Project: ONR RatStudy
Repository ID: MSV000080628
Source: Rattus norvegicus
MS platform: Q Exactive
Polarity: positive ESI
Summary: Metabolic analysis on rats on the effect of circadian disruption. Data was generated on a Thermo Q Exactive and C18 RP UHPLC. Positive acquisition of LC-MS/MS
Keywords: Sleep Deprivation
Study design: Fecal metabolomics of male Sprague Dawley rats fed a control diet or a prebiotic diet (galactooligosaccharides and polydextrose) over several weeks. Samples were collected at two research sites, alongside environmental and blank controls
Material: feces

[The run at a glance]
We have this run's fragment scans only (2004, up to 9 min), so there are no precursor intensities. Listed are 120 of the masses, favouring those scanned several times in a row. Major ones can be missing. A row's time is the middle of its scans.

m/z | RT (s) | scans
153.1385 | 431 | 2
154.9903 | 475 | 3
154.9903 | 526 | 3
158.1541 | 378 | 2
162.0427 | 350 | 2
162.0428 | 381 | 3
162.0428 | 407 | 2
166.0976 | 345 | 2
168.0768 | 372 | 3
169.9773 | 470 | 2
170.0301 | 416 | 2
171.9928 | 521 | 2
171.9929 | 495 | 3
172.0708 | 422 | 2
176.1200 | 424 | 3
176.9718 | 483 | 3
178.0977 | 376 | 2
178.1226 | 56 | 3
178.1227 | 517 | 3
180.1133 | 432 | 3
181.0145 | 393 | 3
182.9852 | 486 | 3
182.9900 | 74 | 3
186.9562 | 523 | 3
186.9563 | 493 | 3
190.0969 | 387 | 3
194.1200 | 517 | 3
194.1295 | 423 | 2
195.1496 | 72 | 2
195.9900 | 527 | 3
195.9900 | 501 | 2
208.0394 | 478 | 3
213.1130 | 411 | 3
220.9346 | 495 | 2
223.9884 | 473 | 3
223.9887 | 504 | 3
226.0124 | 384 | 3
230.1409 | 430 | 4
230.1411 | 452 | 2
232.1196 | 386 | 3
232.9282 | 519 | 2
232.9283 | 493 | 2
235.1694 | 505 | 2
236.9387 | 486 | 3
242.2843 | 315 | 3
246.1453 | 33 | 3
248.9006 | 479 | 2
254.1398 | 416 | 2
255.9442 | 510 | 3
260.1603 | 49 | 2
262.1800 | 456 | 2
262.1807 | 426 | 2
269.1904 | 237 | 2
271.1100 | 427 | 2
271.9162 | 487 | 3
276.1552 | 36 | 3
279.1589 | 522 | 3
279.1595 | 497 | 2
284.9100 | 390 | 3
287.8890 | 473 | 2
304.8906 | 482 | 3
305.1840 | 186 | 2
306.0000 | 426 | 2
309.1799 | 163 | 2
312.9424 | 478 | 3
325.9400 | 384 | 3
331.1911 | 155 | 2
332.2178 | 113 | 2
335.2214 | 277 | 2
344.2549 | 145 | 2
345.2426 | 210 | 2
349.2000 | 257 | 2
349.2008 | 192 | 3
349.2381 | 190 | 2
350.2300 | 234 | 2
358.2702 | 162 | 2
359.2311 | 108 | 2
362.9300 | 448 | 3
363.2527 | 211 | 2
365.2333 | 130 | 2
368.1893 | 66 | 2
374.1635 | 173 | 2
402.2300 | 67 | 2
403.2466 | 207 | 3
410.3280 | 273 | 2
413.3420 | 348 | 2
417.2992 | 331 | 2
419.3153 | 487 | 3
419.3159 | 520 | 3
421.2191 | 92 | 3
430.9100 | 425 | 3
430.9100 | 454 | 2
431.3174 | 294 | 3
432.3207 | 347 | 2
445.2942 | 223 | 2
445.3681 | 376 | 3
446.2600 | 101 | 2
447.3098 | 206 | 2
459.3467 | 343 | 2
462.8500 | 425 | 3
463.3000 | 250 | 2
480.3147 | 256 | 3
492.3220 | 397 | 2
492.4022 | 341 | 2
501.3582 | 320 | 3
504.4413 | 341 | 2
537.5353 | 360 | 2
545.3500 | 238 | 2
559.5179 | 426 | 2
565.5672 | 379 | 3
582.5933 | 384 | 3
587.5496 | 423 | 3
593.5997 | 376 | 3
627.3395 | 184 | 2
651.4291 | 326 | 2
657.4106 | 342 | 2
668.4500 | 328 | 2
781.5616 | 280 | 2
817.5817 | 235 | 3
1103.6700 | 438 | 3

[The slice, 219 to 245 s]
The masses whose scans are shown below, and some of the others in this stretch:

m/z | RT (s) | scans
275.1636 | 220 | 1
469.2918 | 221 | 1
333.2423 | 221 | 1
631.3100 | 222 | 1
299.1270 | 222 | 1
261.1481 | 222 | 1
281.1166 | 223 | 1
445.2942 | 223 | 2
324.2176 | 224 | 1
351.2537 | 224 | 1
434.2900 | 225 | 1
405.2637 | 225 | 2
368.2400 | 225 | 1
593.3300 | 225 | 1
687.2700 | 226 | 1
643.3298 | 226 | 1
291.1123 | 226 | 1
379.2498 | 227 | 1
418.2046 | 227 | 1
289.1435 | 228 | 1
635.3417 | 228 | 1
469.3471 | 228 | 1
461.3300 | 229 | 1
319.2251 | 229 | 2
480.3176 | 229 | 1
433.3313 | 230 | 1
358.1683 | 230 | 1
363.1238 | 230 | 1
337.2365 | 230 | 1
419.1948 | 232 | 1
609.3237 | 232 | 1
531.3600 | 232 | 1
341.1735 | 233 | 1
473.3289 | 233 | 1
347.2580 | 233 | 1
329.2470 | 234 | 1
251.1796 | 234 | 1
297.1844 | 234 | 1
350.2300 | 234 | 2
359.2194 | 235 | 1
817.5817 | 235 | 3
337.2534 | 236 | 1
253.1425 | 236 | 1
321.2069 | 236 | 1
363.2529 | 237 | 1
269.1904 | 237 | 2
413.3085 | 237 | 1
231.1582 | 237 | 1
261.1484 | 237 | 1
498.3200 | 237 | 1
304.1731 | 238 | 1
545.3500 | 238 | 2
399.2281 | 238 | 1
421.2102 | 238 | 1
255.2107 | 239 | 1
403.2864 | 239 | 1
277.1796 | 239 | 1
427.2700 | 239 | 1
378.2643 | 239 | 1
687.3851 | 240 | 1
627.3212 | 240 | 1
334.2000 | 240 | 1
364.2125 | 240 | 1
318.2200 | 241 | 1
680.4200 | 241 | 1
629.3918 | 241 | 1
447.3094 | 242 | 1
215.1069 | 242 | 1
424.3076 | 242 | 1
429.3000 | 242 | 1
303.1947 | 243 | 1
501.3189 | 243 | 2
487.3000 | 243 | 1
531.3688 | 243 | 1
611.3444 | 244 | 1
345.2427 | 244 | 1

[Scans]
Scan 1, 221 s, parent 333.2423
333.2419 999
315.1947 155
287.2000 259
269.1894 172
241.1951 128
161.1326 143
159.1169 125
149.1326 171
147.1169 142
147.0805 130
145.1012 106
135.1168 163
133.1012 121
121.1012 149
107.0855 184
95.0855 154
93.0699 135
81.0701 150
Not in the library, but it fragments like Dihydrotestosterone (CC12CCC3C(CCC4CC(=O)CCC43C)C1CCC2O) offset by +42.0106 = +C2H2O. Ion C21H33O3+, neutral C21H32O3. The scaffold is a hypothesis.
Peaks: m/z 81.0701 C6H9+ | m/z 93.0699 C7H9+ | m/z 95.0855 C7H11+ | m/z 107.0855 C8H11+ | m/z 121.1012 C9H13+ | m/z 133.1012 C10H13+ | m/z 135.1168 C10H15+ (C11H18O3 lost) | m/z 145.1012 C11H13+ (C10H20O3 lost) | m/z 147.0805 C10H11O+ (C11H22O2 lost) | m/z 147.1169 C11H15+ (C10H18O3 lost) | m/z 149.1326 C11H17+ (C10H16O3 lost) | m/z 159.1169 C12H15+ (C9H18O3 lost) | m/z 161.1326 C12H17+ (C9H16O3 lost) | m/z 269.1894 C19H25O+ | m/z 333.2419 C21H33O3+ (precursor)

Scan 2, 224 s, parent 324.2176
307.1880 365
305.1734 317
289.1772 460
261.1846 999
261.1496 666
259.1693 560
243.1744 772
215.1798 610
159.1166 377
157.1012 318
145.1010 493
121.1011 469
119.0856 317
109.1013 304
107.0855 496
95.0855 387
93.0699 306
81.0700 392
Ion formula C18H30NO4+; adduct and structure open.
Peaks: m/z 81.0700 C6H9+ | m/z 93.0699 C7H9+ | m/z 95.0855 C7H11+ | m/z 107.0855 C8H11+ | m/z 109.1013 C8H13+ | m/z 119.0856 C9H11+ | m/z 121.1011 C9H13+ | m/z 145.1010 C11H13+ (C7H17NO4 lost) | m/z 157.1012 C12H13+ | m/z 159.1166 C12H15+ (C6H15NO4 lost) | m/z 215.1798 C16H23+ (C2H7NO4 lost) | m/z 243.1744 C17H23O+ | m/z 259.1693 C17H23O2+ | m/z 261.1496 C16H21O3+ | m/z 261.1846 C17H25O2+ (CH5NO2 lost)

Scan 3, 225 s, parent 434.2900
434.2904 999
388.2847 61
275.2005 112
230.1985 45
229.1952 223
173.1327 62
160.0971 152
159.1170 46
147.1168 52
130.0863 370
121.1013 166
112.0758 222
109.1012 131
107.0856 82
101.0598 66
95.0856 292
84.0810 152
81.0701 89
C25H40NO5+; most likely C25H39NO5 as [M+H]+. No structure assigned.
Peaks: m/z 81.0701 C6H9+ | m/z 84.0810 C5H10N+ | m/z 95.0856 C7H11+ | m/z 101.0598 C5H9O2+ | m/z 107.0856 C8H11+ | m/z 109.1012 C8H13+ | m/z 112.0758 C6H10NO+ | m/z 121.1013 C9H13+ | m/z 130.0863 C6H12NO2+ | m/z 147.1168 C11H15+ | m/z 159.1170 C12H15+ | m/z 160.0971 C7H14NO3+ | m/z 173.1327 C13H17+ | m/z 229.1952 C17H25+ | m/z 275.2005 C18H27O2+ (C7H13NO3 lost) | m/z 388.2847 C24H38NO3+ (CH2O2 lost) | m/z 434.2904 C25H40NO5+ (precursor)

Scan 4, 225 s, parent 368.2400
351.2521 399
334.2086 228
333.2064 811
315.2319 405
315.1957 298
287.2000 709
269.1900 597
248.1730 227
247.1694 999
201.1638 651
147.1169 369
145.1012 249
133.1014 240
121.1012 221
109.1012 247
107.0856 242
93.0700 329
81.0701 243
C20H34NO5+; most likely C20H30O5 as [M+NH4]+. No structure assigned.
Peaks: m/z 81.0701 C6H9+ | m/z 93.0700 C7H9+ | m/z 107.0856 C8H11+ | m/z 109.1012 C8H13+ | m/z 121.1012 C9H13+ | m/z 133.1014 C10H13+ | m/z 145.1012 C11H13+ | m/z 147.1169 C11H15+ | m/z 201.1638 C15H21+ (C5H13NO5 lost) | m/z 247.1694 C16H23O2+ (C4H11NO3 lost) | m/z 269.1900 C19H25O+ | m/z 287.2000 C19H27O2+ | m/z 315.1957 C20H27O3+ (2 H2O + NH3 lost) | m/z 333.2064 C20H29O4+ (H2O + NH3 lost)
Ranked candidates for C20H30O5 [M+NH4]+: CC1C(=O)C23CC(O)C4C(C)(C(=O)O)CCCC4(C)C2(O)CCC1C3 0.10 | Oryzalic acid A, CC(C)(C(=O)O)C1CCC23CC(CCC2C1(C)CC(=O)O)C1(C)OC31 0.05 | CC1C(=O)C23CCC4C(C)(C(=O)O)CCCC4(C)C2(O)CC(O)C1C3 0.04 | CC1(C(=O)O)CCCC2(C)C1CCC13OC1C1(C(C)(C)O)OC1CC23 0.04 | not listed 0.77

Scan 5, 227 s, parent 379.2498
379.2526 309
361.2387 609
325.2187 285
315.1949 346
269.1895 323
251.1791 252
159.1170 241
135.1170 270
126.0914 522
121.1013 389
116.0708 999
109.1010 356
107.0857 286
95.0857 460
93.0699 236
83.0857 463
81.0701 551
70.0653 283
Losses from the precursor: H2O to 361.2387, 3 H2O to 325.2187. Small ions: 159.1170 C12H15+, 135.1170 C10H15+, 121.1013 C9H13+, 116.0708 C5H10NO2+, 109.1010 C8H13+, 107.0857 C8H11+, 95.0857 C7H11+, 93.0699 C7H9+, 83.0857 C6H11+, 81.0701 C6H9+, 70.0653 C4H8N+. Formula: undetermined. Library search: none.

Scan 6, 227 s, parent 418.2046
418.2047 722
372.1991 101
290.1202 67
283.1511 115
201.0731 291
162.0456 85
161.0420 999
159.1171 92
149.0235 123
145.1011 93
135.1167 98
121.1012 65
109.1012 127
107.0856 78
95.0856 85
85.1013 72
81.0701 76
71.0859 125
Ion formula C23H32NO4S+; adduct and structure open.
Peaks: m/z 71.0859 C5H11+ | m/z 81.0701 C6H9+ | m/z 85.1013 C6H13+ | m/z 95.0856 C7H11+ | m/z 107.0856 C8H11+ | m/z 109.1012 C8H13+ | m/z 121.1012 C9H13+ | m/z 135.1167 C10H15+ | m/z 145.1011 C11H13+ | m/z 149.0235 C8H5O3+ | m/z 159.1171 C12H15+ | m/z 161.0420 C10H9S+ | m/z 201.0731 C13H13S+ | m/z 283.1511 C19H23S+ (C4H9NO4 lost) | m/z 290.1202 C16H20NO2S+ (C7H12O2 lost) | m/z 372.1991 C22H30NO2S+ (CH2O2 lost) | m/z 418.2047 C23H32NO4S+ (precursor)

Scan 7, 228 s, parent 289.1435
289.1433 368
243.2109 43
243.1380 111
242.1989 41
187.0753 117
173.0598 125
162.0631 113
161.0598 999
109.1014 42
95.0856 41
C17H21O4+; most likely C17H20O4 as [M+H]+. No structure assigned.
Peaks: m/z 95.0856 C7H11+ (C10H10O4 lost) | m/z 109.1014 C8H13+ (C9H8O4 lost) | m/z 161.0598 C10H9O2+ (C7H12O2 lost) | m/z 173.0598 C11H9O2+ (C6H12O2 lost) | m/z 187.0753 C12H11O2+ (C5H10O2 lost) | m/z 243.1380 C16H19O2+ (CH2O2 lost) | m/z 289.1433 C17H21O4+ (precursor)
Ranked candidates for C17H20O4 [M+H]+: CC1(C(=O)O)CCCC2(C)c3ccc(O)cc3C(=O)CC12 0.44 | not listed 0.56

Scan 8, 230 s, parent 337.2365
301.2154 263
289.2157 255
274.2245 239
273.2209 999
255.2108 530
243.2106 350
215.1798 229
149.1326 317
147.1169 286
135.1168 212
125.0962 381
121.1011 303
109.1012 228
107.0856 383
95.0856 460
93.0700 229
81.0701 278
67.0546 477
Ion formula C20H33O4+; adduct and structure open.
Peaks: m/z 67.0546 C5H7+ | m/z 81.0701 C6H9+ | m/z 93.0700 C7H9+ | m/z 95.0856 C7H11+ | m/z 107.0856 C8H11+ | m/z 109.1012 C8H13+ | m/z 121.1011 C9H13+ | m/z 125.0962 C8H13O+ | m/z 135.1168 C10H15+ | m/z 147.1169 C11H15+ (C9H18O4 lost) | m/z 149.1326 C11H17+ (C9H16O4 lost) | m/z 215.1798 C16H23+ (C4H10O4 lost) | m/z 243.2106 C18H27+ (C2H6O4 lost) | m/z 255.2108 C19H27+ | m/z 273.2209 C19H29O+ (CH2O2 + H2O lost) | m/z 289.2157 C19H29O2+ (CH4O2 lost) | m/z 301.2154 C20H29O2+ (2 H2O lost)

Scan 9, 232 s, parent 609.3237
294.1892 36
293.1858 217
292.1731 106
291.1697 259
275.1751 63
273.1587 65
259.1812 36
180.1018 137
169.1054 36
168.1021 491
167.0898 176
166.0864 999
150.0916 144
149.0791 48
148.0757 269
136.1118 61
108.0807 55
Ion formula C33H45N4O7+; adduct and structure open.
Peaks: m/z 108.0807 C7H10N+ | m/z 136.1118 C9H14N+ | m/z 148.0757 C9H10NO+ | m/z 150.0916 C9H12NO+ | m/z 166.0864 C9H12NO2+ | m/z 168.1021 C9H14NO2+ | m/z 180.1018 C10H14NO2+ | m/z 273.1587 C16H21N2O2+ | m/z 275.1751 C16H23N2O2+ | m/z 291.1697 C16H23N2O3+ | m/z 293.1858 C16H25N2O3+

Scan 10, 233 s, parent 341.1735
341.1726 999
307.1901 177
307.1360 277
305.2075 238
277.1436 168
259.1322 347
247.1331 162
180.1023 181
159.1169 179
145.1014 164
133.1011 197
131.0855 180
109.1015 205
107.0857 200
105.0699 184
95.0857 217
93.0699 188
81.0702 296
Small ions: 159.1169 C12H15+, 145.1014 C11H13+, 133.1011 C10H13+, 131.0855 C10H11+, 109.1015 C8H13+, 107.0857 C8H11+, 105.0699 C8H9+, 95.0857 C7H11+, 93.0699 C7H9+, 81.0702 C6H9+. Formula: undetermined. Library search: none.

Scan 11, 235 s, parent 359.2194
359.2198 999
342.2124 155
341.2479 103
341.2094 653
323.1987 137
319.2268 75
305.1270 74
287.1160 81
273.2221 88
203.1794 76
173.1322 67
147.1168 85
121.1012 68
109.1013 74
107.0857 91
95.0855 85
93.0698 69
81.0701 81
Likely Prostaglandin A1, CCCCCC(O)C=CC1C=CC(=O)C1CCCCCCC(=O)O (C20H32O4, [M+Na]+).
Peaks: m/z 81.0701 C6H9+ | m/z 93.0698 C7H9+ | m/z 95.0855 C7H11+ | m/z 107.0857 C8H11+ | m/z 109.1013 C8H13+ | m/z 121.1012 C9H13+ | m/z 147.1168 C11H15+ | m/z 173.1322 C13H17+ (C7H15NaO4 lost) | m/z 203.1794 C15H23+ (C5H9NaO4 lost) | m/z 273.2221 C19H29O+ (CH3NaO3 lost) | m/z 319.2268 C20H31O3+ (HNaO lost) | m/z 341.2094 C20H30NaO3+ (H2O lost) | m/z 359.2198 C20H32NaO4+ (precursor)
Ranked candidates for C20H32O4 [M+Na]+: Prostaglandin A1, CCCCCC(O)C=CC1C=CC(=O)C1CCCCCCC(=O)O 0.74 | CC1CCC2(C)C(CO)=CCCC2C1(C)CCC(=CC(=O)O)CO 0.04 | CC(C)=CCCC(=CCCC(C)=CCCC(=CCO)CO)C(=O)O 0.04 | not listed 0.18

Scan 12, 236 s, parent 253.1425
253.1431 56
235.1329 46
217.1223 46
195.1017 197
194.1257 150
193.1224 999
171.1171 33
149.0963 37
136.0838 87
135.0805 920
C14H21O4+; most likely C14H20O4 as [M+H]+. No structure assigned.
Peaks: m/z 135.0805 C9H11O+ (C5H10O3 lost) | m/z 193.1224 C12H17O2+ (C2H4O2 lost) | m/z 195.1017 C11H15O3+ (C3H6O lost) | m/z 217.1223 C14H17O2+ (2 H2O lost) | m/z 235.1329 C14H19O3+ (H2O lost) | m/z 253.1431 C14H21O4+ (precursor)

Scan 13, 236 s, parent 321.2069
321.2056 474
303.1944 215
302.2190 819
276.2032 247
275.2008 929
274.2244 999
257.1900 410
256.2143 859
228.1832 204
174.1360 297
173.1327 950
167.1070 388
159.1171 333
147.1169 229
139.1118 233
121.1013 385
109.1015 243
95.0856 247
C19H29O4+; most likely C19H28O4 as [M+H]+. No structure assigned.
Peaks: m/z 95.0856 C7H11+ | m/z 109.1015 C8H13+ | m/z 121.1013 C9H13+ | m/z 139.1118 C9H15O+ (C10H14O3 lost) | m/z 147.1169 C11H15+ (C8H14O4 lost) | m/z 159.1171 C12H15+ (C7H14O4 lost) | m/z 167.1070 C10H15O2+ (C9H14O2 lost) | m/z 173.1327 C13H17+ (C6H12O4 lost) | m/z 257.1900 C18H25O+ (CH2O2 + H2O lost) | m/z 275.2008 C18H27O2+ (CH2O2 lost) | m/z 303.1944 C19H27O3+ (H2O lost) | m/z 321.2056 C19H29O4+ (precursor)

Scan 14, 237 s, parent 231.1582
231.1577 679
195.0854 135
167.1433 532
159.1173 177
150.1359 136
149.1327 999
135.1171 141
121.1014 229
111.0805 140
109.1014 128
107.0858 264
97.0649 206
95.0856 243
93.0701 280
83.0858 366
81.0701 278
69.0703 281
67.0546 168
C12H23O4+; most likely C12H22O4 as [M+H]+. No structure assigned.
Peaks: m/z 67.0546 C5H7+ (C7H16O4 lost) | m/z 69.0703 C5H9+ (C7H14O4 lost) | m/z 81.0701 C6H9+ (C6H14O4 lost) | m/z 83.0858 C6H11+ (C6H12O4 lost) | m/z 93.0701 C7H9+ | m/z 95.0856 C7H11+ (C5H12O4 lost) | m/z 97.0649 C6H9O+ (C6H14O3 lost) | m/z 107.0858 C8H11+ | m/z 109.1014 C8H13+ (C4H10O4 lost) | m/z 111.0805 C7H11O+ (C5H12O3 lost) | m/z 121.1014 C9H13+ | m/z 135.1171 C10H15+ | m/z 149.1327 C11H17+ | m/z 159.1173 C12H15+ | m/z 167.1433 C11H19O+ (CH2O2 + H2O lost) | m/z 231.1577 C12H23O4+ (precursor)
Ranked candidates for C12H22O4 [M+H]+: Dodecanedioic acid, O=C(O)CCCCCCCCCCC(=O)O 0.39 | not listed 0.61

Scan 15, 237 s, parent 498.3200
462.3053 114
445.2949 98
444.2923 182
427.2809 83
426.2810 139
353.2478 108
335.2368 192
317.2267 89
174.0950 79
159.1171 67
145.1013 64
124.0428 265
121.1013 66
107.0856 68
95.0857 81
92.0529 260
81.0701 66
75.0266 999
C27H48NO5S+; most likely C27H47NO5S as [M+H]+. No structure assigned.
Peaks: m/z 75.0266 C3H7S+ | m/z 81.0701 C6H9+ | m/z 92.0529 C3H10NS+ | m/z 95.0857 C7H11+ | m/z 107.0856 C8H11+ | m/z 121.1013 C9H13+ | m/z 124.0428 C3H10NO2S+ | m/z 145.1013 C11H13+ | m/z 159.1171 C12H15+ | m/z 174.0950 C8H16NOS+ | m/z 317.2267 C24H29+ | m/z 335.2368 C24H31O+ | m/z 353.2478 C24H33O2+ | m/z 426.2810 C27H40NOS+ | m/z 444.2923 C27H42NO2S+ (3 H2O lost) | m/z 462.3053 C27H44NO3S+ (2 H2O lost)
Ranked candidates for C27H47NO5S [M+H]+: CSCCNC(=O)CCC(C)C1CCC2C3C(O)C(O)C4CC(O)CCC4(C)C3CC(O)C12C (in silico) 0.14 | CSCCNC(=O)CCC(C)C1CCC2C3C(O)CC4(O)CC(O)CCC4(C)C3CC(O)C12C (in silico) 0.03 | not listed 0.83

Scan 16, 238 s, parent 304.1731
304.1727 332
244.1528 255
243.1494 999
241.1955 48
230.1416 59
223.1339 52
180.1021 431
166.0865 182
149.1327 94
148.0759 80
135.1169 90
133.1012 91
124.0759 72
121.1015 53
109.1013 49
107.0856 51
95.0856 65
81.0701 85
Small ions: 149.1327 C11H17+, 135.1169 C10H15+, 133.1012 C10H13+, 121.1015 C9H13+, 107.0856 C8H11+, 95.0856 C7H11+, 81.0701 C6H9+. Formula: undetermined. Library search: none.

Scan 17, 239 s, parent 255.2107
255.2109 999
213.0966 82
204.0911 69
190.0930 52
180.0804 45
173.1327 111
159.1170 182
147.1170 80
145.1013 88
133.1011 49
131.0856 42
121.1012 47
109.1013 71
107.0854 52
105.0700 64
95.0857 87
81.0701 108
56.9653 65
Tentative composition C19H27+.
Peaks: m/z 81.0701 C6H9+ (C13H18 lost) | m/z 95.0857 C7H11+ (C12H16 lost) | m/z 105.0700 C8H9+ (C11H18 lost) | m/z 107.0854 C8H11+ (C11H16 lost) | m/z 109.1013 C8H13+ (C11H14 lost) | m/z 121.1012 C9H13+ (C10H14 lost) | m/z 131.0856 C10H11+ (C9H16 lost) | m/z 133.1011 C10H13+ (C9H14 lost) | m/z 145.1013 C11H13+ (C8H14 lost) | m/z 147.1170 C11H15+ (C8H12 lost) | m/z 159.1170 C12H15+ (C7H12 lost) | m/z 173.1327 C13H17+ (C6H10 lost) | m/z 255.2109 C19H27+ (precursor)
Ranked candidates for C19H26 [M+H]+: CC12CCCC=C1CCC1C2=CCC2(C)C=CCC12 0.21 | C=C1CCC2=C(CCC3C2=CCC2(C)CCCC32)C1 0.04 | not listed 0.75

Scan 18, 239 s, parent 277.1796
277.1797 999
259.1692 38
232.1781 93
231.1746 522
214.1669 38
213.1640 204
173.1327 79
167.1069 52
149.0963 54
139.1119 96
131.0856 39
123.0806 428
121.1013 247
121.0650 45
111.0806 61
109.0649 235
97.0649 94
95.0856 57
[M+H]+ of C17H24O3; best candidate, uncertain: 13-Keto-8(14)-Podocarpen-18-oic acid, CC1(C(=O)O)CCCC2(C)C3CCC(=O)C=C3CCC12.
Peaks: m/z 95.0856 C7H11+ (C10H14O3 lost) | m/z 97.0649 C6H9O+ (C11H16O2 lost) | m/z 109.0649 C7H9O+ (C10H16O2 lost) | m/z 111.0806 C7H11O+ (C10H14O2 lost) | m/z 121.0650 C8H9O+ (C9H16O2 lost) | m/z 121.1013 C9H13+ (C8H12O3 lost) | m/z 123.0806 C8H11O+ (C9H14O2 lost) | m/z 131.0856 C10H11+ (C7H14O3 lost) | m/z 139.1119 C9H15O+ (C8H10O2 lost) | m/z 149.0963 C10H13O+ (C7H12O2 lost) | m/z 167.1069 C10H15O2+ (C7H10O lost) | m/z 173.1327 C13H17+ (C4H8O3 lost) | m/z 213.1640 C16H21+ (CH2O2 + H2O lost) | m/z 231.1746 C16H23O+ (CH2O2 lost) | m/z 259.1692 C17H23O2+ (H2O lost) | m/z 277.1797 C17H25O3+ (precursor)
Ranked candidates for C17H24O3 [M+H]+: 13-Keto-8(14)-Podocarpen-18-oic acid, CC1(C(=O)O)CCCC2(C)C3CCC(=O)C=C3CCC12 0.61 | CC1(C(=O)O)CCC2C(CCC3=CC(=O)CCC32C)C1 0.04 | CC(C)=C1CC(C)(C(=O)O)C23CCCC12CC(=O)CC3 0.03 | not listed 0.32

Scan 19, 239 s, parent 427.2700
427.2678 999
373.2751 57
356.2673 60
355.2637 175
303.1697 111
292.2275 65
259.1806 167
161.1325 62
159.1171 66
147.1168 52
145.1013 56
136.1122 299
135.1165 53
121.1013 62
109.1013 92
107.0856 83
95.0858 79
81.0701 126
Small ions: 161.1325 C12H17+, 159.1171 C12H15+, 147.1168 C11H15+, 145.1013 C11H13+, 136.1122 C9H14N+, 135.1165 C10H15+, 121.1013 C9H13+, 109.1013 C8H13+, 107.0856 C8H11+, 95.0858 C7H11+, 81.0701 C6H9+. Ranked ion formulas (unconfirmed): C24H35N4O3+ 0.09. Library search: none.

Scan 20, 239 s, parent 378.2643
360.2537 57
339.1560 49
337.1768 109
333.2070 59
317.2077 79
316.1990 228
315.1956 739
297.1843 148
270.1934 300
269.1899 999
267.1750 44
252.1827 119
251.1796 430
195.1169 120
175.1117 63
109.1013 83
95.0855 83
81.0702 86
C22H36NO4+; most likely C22H32O4 as [M+NH4]+. No structure assigned. Likely class: Prenol lipids.
Peaks: m/z 81.0702 C6H9+ | m/z 95.0855 C7H11+ | m/z 109.1013 C8H13+ | m/z 175.1117 C12H15O+ | m/z 195.1169 C15H15+ | m/z 251.1796 C19H23+ | m/z 267.1750 C19H23O+ | m/z 269.1899 C19H25O+ | m/z 297.1843 C20H25O2+ | m/z 315.1956 C20H27O3+ | m/z 333.2070 C20H29O4+ (C2H7N lost) | m/z 360.2537 C22H34NO3+ (H2O lost)

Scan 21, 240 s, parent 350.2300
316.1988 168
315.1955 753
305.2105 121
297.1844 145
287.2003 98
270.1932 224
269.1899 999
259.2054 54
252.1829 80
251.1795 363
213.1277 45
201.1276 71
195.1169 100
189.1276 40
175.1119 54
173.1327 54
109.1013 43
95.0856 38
Tentatively CC(C)(O)c1ccc2c(c1)C(O)CC1C(C)(C(=O)O)CCCC21C or a related isomer (C20H28O4, [M+NH4]+).
Peaks: m/z 109.1013 C8H13+ | m/z 173.1327 C13H17+ (C7H15NO4 lost) | m/z 175.1119 C12H15O+ (C8H17NO3 lost) | m/z 201.1276 C14H17O+ (C6H15NO3 lost) | m/z 251.1795 C19H23+ | m/z 259.2054 C18H27O+ (C2H5NO3 lost) | m/z 269.1899 C19H25O+ | m/z 287.2003 C19H27O2+ (CH5NO2 lost) | m/z 297.1844 C20H25O2+ (2 H2O + NH3 lost) | m/z 305.2105 C19H29O3+ (CH3NO lost) | m/z 315.1955 C20H27O3+ (H2O + NH3 lost)
Ranked candidates for C20H28O4 [M+NH4]+: CC(C)(O)c1ccc2c(c1)C(O)CC1C(C)(C(=O)O)CCCC21C 0.28 | CC(CO)c1ccc2c(c1)C(O)CC1C(C)(C(=O)O)CCCC21C 0.12 | 1beta,7beta-Dihydroxydehydroabietic acid, CC(C)c1ccc2c(c1)C(O)CC1C(C)(C(=O)O)CCC(O)C21C 0.05 | CC(C)(O)c1ccc2c(c1)CCC1C(C)(C(=O)O)CCC(O)C21C 0.03 | CC(O)(CO)c1ccc2c(c1)CCC1C(C)(C(=O)O)CCCC21C 0.03 | not listed 0.49

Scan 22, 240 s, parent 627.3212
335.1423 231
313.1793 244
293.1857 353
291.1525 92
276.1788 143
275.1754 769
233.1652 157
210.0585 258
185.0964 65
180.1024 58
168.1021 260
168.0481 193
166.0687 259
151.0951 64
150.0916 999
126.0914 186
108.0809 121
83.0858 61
Tentative composition C33H47N4O6S+.
Peaks: m/z 83.0858 C6H11+ | m/z 108.0809 C7H10N+ | m/z 126.0914 C7H12NO+ | m/z 150.0916 C9H12NO+ | m/z 166.0687 C9H12NS+ | m/z 168.0481 C8H10NOS+ | m/z 168.1021 C9H14NO2+ | m/z 180.1024 C10H14NO2+ | m/z 185.0964 C13H13O+ | m/z 210.0585 C10H12NO2S+ | m/z 233.1652 C14H21N2O+ | m/z 275.1754 C16H23N2O2+ | m/z 291.1525 C16H23N2OS+ | m/z 293.1857 C16H25N2O3+

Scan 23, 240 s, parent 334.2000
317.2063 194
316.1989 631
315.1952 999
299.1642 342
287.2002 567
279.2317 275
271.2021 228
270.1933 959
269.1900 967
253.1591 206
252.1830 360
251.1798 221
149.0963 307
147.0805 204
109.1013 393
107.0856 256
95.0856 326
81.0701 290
Ion formula C19H28NO4+; adduct and structure open. A better scan would help confirm this.

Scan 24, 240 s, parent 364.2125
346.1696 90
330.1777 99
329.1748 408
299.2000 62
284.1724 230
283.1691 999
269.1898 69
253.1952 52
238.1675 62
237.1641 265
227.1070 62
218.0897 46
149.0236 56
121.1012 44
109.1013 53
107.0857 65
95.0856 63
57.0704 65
C20H30NO5+; most likely C20H26O5 as [M+NH4]+. No structure assigned.
Peaks: m/z 57.0704 C4H9+ | m/z 95.0856 C7H11+ | m/z 107.0857 C8H11+ | m/z 109.1013 C8H13+ | m/z 121.1012 C9H13+ | m/z 149.0236 C8H5O3+ | m/z 237.1641 C18H21+ | m/z 253.1952 C19H25+ (CH5NO5 lost) | m/z 269.1898 C19H25O+ (CH5NO4 lost) | m/z 283.1691 C19H23O2+ | m/z 329.1748 C20H25O4+ (H2O + NH3 lost)
Ranked candidates for C20H26O5 [M+NH4]+: CC(C(=O)O)c1ccc2c(c1)C(O)CC1C(C)(C(=O)O)CCCC21C (in silico) 0.08 | CC(CO)c1ccc2c(c1)C(=O)CC1C(C)(C(=O)O)CCC(O)C21C 0.05 | not listed 0.87

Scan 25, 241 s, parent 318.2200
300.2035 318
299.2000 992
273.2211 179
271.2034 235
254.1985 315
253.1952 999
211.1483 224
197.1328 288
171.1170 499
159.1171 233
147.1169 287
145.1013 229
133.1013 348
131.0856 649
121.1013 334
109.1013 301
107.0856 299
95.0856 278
Small ions: 171.1170 C13H15+, 159.1171 C12H15+, 147.1169 C11H15+, 145.1013 C11H13+, 133.1013 C10H13+, 131.0856 C10H11+, 121.1013 C9H13+, 109.1013 C8H13+, 107.0856 C8H11+, 95.0856 C7H11+. Ranked ion formulas (unconfirmed): C16H33NO3P+ 0.19. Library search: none. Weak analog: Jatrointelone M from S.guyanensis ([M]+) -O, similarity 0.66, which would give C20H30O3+.

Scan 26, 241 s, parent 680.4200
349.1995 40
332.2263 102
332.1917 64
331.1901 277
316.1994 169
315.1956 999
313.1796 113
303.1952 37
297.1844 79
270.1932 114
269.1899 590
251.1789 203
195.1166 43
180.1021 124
Tentative composition C40H58NO8+.
Peaks: m/z 180.1021 C10H14NO2+ | m/z 195.1166 C15H15+ | m/z 251.1789 C19H23+ | m/z 269.1899 C19H25O+ | m/z 297.1844 C20H25O2+ | m/z 313.1796 C20H25O3+ | m/z 315.1956 C20H27O3+ | m/z 331.1901 C20H27O4+

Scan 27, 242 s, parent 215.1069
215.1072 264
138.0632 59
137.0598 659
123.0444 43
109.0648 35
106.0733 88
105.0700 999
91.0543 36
Tentatively Dihydropinosylvin, Oc1cc(O)cc(CCc2ccccc2)c1 or a related isomer (C14H14O2, [M+H]+). Likely class: Stilbenes.
Peaks: m/z 105.0700 C8H9+ (C6H6O2 lost) | m/z 123.0444 C7H7O2+ (C7H8 lost) | m/z 137.0598 C8H9O2+ (C6H6 lost) | m/z 215.1072 C14H15O2+ (precursor)

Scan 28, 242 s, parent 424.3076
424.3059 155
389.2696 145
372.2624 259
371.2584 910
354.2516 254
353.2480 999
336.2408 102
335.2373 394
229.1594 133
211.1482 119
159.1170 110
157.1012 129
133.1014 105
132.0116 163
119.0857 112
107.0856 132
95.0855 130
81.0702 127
[M+NH4]+ of C24H38O5; probably 3-Dehydrocholic acid, CC(CCC(=O)O)C1CCC2C3C(O)CC4CC(=O)CCC4(C)C3CC(O)C12C or a near isomer. A better scan would help confirm this.
Peaks: m/z 81.0702 C6H9+ | m/z 95.0855 C7H11+ | m/z 107.0856 C8H11+ | m/z 119.0857 C9H11+ | m/z 133.1014 C10H13+ | m/z 157.1012 C12H13+ | m/z 159.1170 C12H15+ | m/z 211.1482 C16H19+ | m/z 229.1594 C16H21O+ | m/z 335.2373 C24H31O+ | m/z 353.2480 C24H33O2+ | m/z 371.2584 C24H35O3+ (2 H2O + NH3 lost) | m/z 389.2696 C24H37O4+ (H2O + NH3 lost) | m/z 424.3059 C24H42NO5+ (precursor)
Ranked candidates for C24H38O5 [M+NH4]+: 3-Dehydrocholic acid, CC(CCC(=O)O)C1CCC2C3C(O)CC4CC(=O)CCC4(C)C3CC(O)C12C 0.48 | 6alpha,7alpha-Dihydroxy-3-oxo-5beta-cholan-24-oic Acid, CC(CCC(=O)O)C1CCC2C3C(O)C(O)C4CC(=O)CCC4(C)C3CCC12C 0.05 | 6beta,12alpha-Dihydroxy-3-oxo-5beta-cholan-24-oic Acid, CC(CCC(=O)O)C1CCC2C3CC(O)C4CC(=O)CCC4(C)C3CC(O)C12C 0.05 | CC(CCC(=O)O)C1CCC2C3CCC4CC(O)CC(=O)C4(C)C3CC(O)C12C 0.04 | not listed 0.38

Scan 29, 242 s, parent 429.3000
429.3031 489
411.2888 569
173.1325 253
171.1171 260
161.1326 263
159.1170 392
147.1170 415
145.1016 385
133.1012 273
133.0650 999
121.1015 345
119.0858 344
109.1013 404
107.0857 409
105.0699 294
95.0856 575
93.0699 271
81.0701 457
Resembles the [M+H]+ spectrum of 9-acetyl-17-hydroxy-10,14-dimethyl-20-oxahexacyclo[11.9.0.0<2,10>.0<4,9>.0<14, 19>.0<19,21>]docosane (CC(=O)C12CCCCC1CC1C3CC4OC45CC(O)CCC5(C)C3CCC12C, m/z 387.2894); the precursor differs by +C2H2O. So [M+H]+ of C27H40O4. The scaffold is a hypothesis.
Peaks: m/z 81.0701 C6H9+ | m/z 93.0699 C7H9+ | m/z 95.0856 C7H11+ | m/z 105.0699 C8H9+ | m/z 107.0857 C8H11+ | m/z 109.1013 C8H13+ | m/z 119.0858 C9H11+ | m/z 121.1015 C9H13+ | m/z 133.0650 C9H9O+ | m/z 133.1012 C10H13+ | m/z 145.1016 C11H13+ | m/z 147.1170 C11H15+ | m/z 159.1170 C12H15+ | m/z 161.1326 C12H17+ | m/z 171.1171 C13H15+ | m/z 173.1325 C13H17+ | m/z 411.2888 C27H39O3+ (H2O lost) | m/z 429.3031 C27H41O4+ (precursor)

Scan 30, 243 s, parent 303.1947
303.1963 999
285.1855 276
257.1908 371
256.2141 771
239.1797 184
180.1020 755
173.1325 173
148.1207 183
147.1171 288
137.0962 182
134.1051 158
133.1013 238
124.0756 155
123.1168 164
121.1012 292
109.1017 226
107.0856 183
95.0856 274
Ion formula C19H27O3+; adduct and structure open.
Peaks: m/z 95.0856 C7H11+ | m/z 107.0856 C8H11+ (C11H16O3 lost) | m/z 109.1017 C8H13+ (C11H14O3 lost) | m/z 121.1012 C9H13+ (C10H14O3 lost) | m/z 123.1168 C9H15+ (C10H12O3 lost) | m/z 133.1013 C10H13+ (C9H14O3 lost) | m/z 137.0962 C9H13O+ (C10H14O2 lost) | m/z 147.1171 C11H15+ (C8H12O3 lost) | m/z 173.1325 C13H17+ (C6H10O3 lost) | m/z 239.1797 C18H23+ (CH2O2 + H2O lost) | m/z 257.1908 C18H25O+ (CH2O2 lost) | m/z 285.1855 C19H25O2+ (H2O lost) | m/z 303.1963 C19H27O3+ (precursor)
Ranked candidates for C19H26O3 [M+H]+: Allethrin, C=CCC1=C(C)C(OC(=O)C2C(C=C(C)C)C2(C)C)CC1=O 0.10 | CC12CCC3C(CCC4CC(=O)CCC43C)C1CC(=O)C2=O 0.07 | CC12CCC3C(CCC4CC(=O)C5CC43CO5)C1CCC2=O 0.04 | not listed 0.79

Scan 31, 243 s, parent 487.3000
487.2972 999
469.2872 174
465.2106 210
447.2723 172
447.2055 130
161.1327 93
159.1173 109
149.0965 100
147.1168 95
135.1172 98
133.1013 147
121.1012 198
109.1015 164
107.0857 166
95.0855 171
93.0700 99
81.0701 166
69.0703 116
Small ions: 161.1327 C12H17+, 159.1173 C12H15+, 147.1168 C11H15+, 135.1172 C10H15+, 133.1013 C10H13+, 121.1012 C9H13+, 109.1015 C8H13+, 107.0857 C8H11+, 95.0855 C7H11+, 93.0700 C7H9+, 81.0701 C6H9+, 69.0703 C5H9+. Formula: undetermined. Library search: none.

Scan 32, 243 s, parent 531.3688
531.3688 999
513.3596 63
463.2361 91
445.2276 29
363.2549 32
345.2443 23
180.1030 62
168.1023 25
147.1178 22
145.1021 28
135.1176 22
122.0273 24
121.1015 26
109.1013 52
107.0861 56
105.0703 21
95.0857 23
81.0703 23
Tentative composition C32H51O6+. A better scan would help confirm this.
Peaks: m/z 81.0703 C6H9+ | m/z 95.0857 C7H11+ | m/z 105.0703 C8H9+ | m/z 107.0861 C8H11+ | m/z 109.1013 C8H13+ | m/z 121.1015 C9H13+ | m/z 135.1176 C10H15+ | m/z 145.1021 C11H13+ | m/z 147.1178 C11H15+ | m/z 345.2443 C22H33O3+ (C10H18O3 lost) | m/z 363.2549 C22H35O4+ (C10H16O2 lost) | m/z 513.3596 C32H49O5+ (H2O lost) | m/z 531.3688 C32H51O6+ (precursor)

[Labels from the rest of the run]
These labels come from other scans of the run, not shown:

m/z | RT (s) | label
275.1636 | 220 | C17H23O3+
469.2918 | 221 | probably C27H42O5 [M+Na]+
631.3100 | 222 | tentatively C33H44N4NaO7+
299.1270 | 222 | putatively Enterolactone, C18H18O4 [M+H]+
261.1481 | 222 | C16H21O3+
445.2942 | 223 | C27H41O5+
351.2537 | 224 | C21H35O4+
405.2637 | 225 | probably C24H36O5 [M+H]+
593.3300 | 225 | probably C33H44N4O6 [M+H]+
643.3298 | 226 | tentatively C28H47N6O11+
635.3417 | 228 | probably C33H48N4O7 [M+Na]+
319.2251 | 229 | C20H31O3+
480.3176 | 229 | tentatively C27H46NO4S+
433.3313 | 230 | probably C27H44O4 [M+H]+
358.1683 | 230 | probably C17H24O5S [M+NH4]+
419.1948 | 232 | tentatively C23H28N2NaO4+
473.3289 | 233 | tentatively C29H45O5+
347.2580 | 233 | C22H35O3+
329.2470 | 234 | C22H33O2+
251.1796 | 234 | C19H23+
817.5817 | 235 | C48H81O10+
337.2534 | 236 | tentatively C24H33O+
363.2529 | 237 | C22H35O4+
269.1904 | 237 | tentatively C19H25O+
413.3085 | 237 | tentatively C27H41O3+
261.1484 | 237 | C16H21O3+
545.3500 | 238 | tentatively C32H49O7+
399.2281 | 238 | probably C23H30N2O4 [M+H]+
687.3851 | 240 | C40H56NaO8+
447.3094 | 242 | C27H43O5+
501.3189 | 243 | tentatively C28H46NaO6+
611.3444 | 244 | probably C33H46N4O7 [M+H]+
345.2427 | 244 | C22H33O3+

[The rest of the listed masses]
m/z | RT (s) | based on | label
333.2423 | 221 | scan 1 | C21H33O3+
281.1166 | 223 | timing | probably [M+H-H2O]+ of the molecule that gives 299.1270 (putatively Enterolactone)
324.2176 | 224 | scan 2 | C18H30NO4+
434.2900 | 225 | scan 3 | probably C25H39NO5 [M+H]+
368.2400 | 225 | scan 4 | probably C20H30O5 [M+NH4]+
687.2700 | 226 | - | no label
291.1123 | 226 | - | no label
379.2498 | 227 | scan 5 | no label
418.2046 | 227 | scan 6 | C23H32NO4S+
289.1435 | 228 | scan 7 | probably C17H20O4 [M+H]+
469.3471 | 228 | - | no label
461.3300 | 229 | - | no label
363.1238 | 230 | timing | probably [M+Na]+ of the molecule that gives 358.1683 (C17H24O5S)
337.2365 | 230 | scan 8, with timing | probably [M+H]+ of the molecule that gives 359.2194 (likely Prostaglandin A1)
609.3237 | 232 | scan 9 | C33H45N4O7+
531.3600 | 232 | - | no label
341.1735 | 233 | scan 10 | no label
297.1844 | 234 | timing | probably [M+H-2H2O]+ of the molecule that gives 350.2300 (C20H28O4)
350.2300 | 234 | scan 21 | tentatively CC(C)(O)c1ccc2c(c1)C(O)CC1C(C)(C(=O)O)CCCC21C or an isomer, C20H28O4 [M+NH4]+
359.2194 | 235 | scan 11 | likely Prostaglandin A1, C20H32O4 [M+Na]+
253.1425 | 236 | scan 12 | probably C14H20O4 [M+H]+
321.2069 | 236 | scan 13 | probably C19H28O4 [M+H]+
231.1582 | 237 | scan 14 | probably C12H22O4 [M+H]+
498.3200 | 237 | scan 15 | probably C27H47NO5S [M+H]+
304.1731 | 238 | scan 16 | no label
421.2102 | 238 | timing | probably [M+Na]+ of the molecule that gives 399.2281 (C23H30N2O4)
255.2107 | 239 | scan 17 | tentatively C19H27+
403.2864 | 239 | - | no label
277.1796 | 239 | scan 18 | tentatively 13-Keto-8(14)-Podocarpen-18-oic acid, C17H24O3 [M+H]+
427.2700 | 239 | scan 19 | no label
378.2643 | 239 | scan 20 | probably C22H32O4 [M+NH4]+
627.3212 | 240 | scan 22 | tentatively C33H47N4O6S+
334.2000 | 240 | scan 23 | probably C19H28NO4+
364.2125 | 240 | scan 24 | probably C20H26O5 [M+NH4]+
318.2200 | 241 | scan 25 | no label
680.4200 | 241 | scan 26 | tentatively C40H58NO8+
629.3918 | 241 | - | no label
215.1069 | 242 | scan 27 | tentatively Dihydropinosylvin or an isomer, C14H14O2 [M+H]+
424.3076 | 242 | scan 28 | likely 3-Dehydrocholic acid or an isomer, C24H38O5 [M+NH4]+
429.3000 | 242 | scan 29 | probably C27H40O4 [M+H]+
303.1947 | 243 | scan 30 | C19H27O3+
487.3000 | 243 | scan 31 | no label
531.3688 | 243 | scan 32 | tentatively C32H51O6+

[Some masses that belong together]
- At 222 s, 2 masses probably come from one molecule, putatively Enterolactone (C18H18O4): 299.1270 [M+H]+ and 281.1166 [M+H-H2O]+.
- At 230 s, 2 masses probably come from one molecule, C17H24O5S: 358.1683 [M+NH4]+ and 363.1238 [M+Na]+.
- At 234 s, 2 masses probably come from one molecule, tentatively CC(C)(O)c1ccc2c(c1)C(O)CC1C(C)(C(=O)O)CCCC21C or an isomer (C20H28O4): 350.2300 [M+NH4]+ and 297.1844 [M+H-2H2O]+.
- At 235 s, 2 masses probably come from one molecule, likely Prostaglandin A1 (C20H32O4): 359.2194 [M+Na]+ and 337.2365 [M+H]+.
- At 238 s, 2 masses probably come from one molecule, C23H30N2O4: 399.2281 [M+H]+ and 421.2102 [M+Na]+.